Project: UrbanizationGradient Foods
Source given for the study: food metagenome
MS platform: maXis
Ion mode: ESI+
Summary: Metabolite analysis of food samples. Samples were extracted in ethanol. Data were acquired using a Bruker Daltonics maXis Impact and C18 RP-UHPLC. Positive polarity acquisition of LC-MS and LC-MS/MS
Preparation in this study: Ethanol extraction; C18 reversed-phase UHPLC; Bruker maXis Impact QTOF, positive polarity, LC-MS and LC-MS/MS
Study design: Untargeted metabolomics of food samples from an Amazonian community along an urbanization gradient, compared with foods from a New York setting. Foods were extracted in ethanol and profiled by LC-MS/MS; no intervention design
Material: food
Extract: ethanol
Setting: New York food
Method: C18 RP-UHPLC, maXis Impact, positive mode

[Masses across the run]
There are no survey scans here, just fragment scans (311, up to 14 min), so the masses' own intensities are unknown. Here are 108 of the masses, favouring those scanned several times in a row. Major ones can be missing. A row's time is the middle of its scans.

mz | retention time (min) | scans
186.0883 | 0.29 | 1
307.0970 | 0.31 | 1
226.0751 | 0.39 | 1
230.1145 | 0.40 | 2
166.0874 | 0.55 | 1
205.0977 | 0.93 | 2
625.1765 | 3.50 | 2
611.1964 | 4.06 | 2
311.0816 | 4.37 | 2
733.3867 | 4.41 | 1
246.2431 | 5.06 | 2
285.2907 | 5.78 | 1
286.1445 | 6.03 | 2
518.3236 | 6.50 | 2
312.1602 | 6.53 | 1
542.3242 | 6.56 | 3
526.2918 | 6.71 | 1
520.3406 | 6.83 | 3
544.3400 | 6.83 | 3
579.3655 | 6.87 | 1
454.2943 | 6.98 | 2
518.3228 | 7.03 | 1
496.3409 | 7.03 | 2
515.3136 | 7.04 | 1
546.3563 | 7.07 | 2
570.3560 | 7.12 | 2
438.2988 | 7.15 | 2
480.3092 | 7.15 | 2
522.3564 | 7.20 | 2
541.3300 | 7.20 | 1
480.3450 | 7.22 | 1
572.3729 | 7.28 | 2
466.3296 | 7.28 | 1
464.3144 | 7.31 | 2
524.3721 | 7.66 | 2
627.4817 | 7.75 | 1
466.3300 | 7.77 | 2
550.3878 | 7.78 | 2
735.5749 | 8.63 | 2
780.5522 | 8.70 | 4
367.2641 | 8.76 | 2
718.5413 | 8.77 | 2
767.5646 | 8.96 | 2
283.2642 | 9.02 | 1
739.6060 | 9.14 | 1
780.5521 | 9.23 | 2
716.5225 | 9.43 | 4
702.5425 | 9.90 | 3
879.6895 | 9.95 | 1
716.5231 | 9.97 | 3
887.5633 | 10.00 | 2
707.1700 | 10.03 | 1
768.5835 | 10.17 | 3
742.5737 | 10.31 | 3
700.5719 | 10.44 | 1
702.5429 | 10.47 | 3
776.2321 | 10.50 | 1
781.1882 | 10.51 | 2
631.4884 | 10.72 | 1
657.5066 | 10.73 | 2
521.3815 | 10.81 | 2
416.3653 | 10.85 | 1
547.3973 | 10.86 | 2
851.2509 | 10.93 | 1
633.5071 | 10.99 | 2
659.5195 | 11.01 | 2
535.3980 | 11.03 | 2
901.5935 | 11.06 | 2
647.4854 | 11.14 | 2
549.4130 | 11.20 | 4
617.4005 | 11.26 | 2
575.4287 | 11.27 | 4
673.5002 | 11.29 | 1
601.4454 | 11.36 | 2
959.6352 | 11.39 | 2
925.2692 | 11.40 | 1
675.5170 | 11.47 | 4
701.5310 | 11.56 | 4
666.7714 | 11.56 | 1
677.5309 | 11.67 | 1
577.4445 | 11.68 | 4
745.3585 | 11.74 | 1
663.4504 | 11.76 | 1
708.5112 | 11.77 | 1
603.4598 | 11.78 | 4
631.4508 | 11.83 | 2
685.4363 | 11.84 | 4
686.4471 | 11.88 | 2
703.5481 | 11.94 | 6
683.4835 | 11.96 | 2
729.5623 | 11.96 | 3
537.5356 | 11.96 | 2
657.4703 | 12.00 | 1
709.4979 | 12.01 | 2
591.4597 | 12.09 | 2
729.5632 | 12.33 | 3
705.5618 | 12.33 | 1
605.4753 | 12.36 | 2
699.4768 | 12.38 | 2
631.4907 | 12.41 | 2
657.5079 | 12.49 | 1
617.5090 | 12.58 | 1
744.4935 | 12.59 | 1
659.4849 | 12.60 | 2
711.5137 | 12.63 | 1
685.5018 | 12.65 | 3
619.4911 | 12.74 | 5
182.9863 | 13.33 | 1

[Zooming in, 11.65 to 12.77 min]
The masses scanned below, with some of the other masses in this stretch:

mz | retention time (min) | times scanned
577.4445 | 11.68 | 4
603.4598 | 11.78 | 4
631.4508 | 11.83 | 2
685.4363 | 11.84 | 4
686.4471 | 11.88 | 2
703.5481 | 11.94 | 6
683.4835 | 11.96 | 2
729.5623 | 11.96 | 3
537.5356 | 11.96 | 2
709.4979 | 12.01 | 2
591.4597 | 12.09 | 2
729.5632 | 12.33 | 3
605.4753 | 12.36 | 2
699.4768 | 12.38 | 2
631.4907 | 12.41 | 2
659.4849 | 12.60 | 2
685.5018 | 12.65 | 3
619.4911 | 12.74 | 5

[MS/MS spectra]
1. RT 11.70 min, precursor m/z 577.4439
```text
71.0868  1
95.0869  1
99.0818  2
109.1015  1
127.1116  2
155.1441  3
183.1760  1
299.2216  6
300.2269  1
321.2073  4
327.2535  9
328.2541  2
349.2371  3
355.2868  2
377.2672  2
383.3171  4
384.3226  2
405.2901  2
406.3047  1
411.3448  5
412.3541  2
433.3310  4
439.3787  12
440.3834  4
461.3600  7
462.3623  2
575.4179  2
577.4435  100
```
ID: By mass alone: 155.1441 C10H19O+, 109.1015 C8H13+.

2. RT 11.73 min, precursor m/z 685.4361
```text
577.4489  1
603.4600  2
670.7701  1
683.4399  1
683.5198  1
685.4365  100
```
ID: The ion is C42H63NaO4P+. This ion alone may not settle the call.

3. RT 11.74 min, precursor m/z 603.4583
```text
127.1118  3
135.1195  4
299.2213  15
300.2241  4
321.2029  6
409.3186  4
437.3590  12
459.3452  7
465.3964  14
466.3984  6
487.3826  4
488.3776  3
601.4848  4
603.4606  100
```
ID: Tentative composition C35H64NaO6+. A better scan would help confirm this.

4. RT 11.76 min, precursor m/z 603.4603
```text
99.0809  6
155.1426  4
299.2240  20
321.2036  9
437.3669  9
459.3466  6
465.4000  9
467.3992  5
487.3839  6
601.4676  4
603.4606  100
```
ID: Tentative composition C35H64NaO6+.
Peak formulas, by exact mass: 99.0809 C6H11O+; 299.2240 C17H31O4+; 437.3669 C27H49O4+; 459.3466 C27H48NaO4+; 603.4606 C35H64NaO6+ (precursor)

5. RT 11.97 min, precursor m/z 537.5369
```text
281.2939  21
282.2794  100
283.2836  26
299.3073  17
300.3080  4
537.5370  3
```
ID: The ion is C34H69N2O2+.

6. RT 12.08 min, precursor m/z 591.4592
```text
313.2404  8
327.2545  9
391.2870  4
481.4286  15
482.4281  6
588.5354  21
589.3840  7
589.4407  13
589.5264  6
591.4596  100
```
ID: Tentative composition C34H64NaO6+.

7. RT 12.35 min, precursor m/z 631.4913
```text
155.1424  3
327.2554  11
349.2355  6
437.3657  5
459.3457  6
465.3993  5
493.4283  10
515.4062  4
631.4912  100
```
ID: Tentative composition C37H68NaO6+.
Peak formulas, by exact mass: 327.2554 C19H35O4+; 349.2355 C19H34NaO4+; 437.3657 C27H49O4+; 459.3457 C27H48NaO4+; 493.4283 C31H57O4+; 631.4912 C37H68NaO6+ (precursor)

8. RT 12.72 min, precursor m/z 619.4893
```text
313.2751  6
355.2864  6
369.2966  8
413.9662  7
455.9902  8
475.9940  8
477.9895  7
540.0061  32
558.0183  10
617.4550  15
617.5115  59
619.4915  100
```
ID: The ion is C36H68NaO6+. A better scan would help confirm this.

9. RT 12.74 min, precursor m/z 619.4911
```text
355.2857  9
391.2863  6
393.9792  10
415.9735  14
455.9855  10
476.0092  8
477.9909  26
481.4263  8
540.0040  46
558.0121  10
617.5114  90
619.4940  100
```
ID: The ion is C36H68NaO6+. A better scan would help confirm this. Much of the strong signal is not assigned to this ion.

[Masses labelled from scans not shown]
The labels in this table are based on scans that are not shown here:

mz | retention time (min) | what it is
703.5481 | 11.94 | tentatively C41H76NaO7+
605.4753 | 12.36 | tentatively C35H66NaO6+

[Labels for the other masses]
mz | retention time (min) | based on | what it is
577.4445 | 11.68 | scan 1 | unlabelled
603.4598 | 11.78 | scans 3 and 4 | tentatively C35H64NaO6+
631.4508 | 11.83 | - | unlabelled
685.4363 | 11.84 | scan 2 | probably C42H63NaO4P+
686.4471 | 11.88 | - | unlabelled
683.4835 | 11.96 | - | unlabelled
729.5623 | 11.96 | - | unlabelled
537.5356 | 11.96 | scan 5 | probably C34H69N2O2+
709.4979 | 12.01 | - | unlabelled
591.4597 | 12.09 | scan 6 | tentatively C34H64NaO6+
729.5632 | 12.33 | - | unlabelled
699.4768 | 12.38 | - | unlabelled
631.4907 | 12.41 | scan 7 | tentatively C37H68NaO6+
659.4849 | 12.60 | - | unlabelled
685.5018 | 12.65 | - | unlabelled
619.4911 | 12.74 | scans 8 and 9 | probably C36H68NaO6+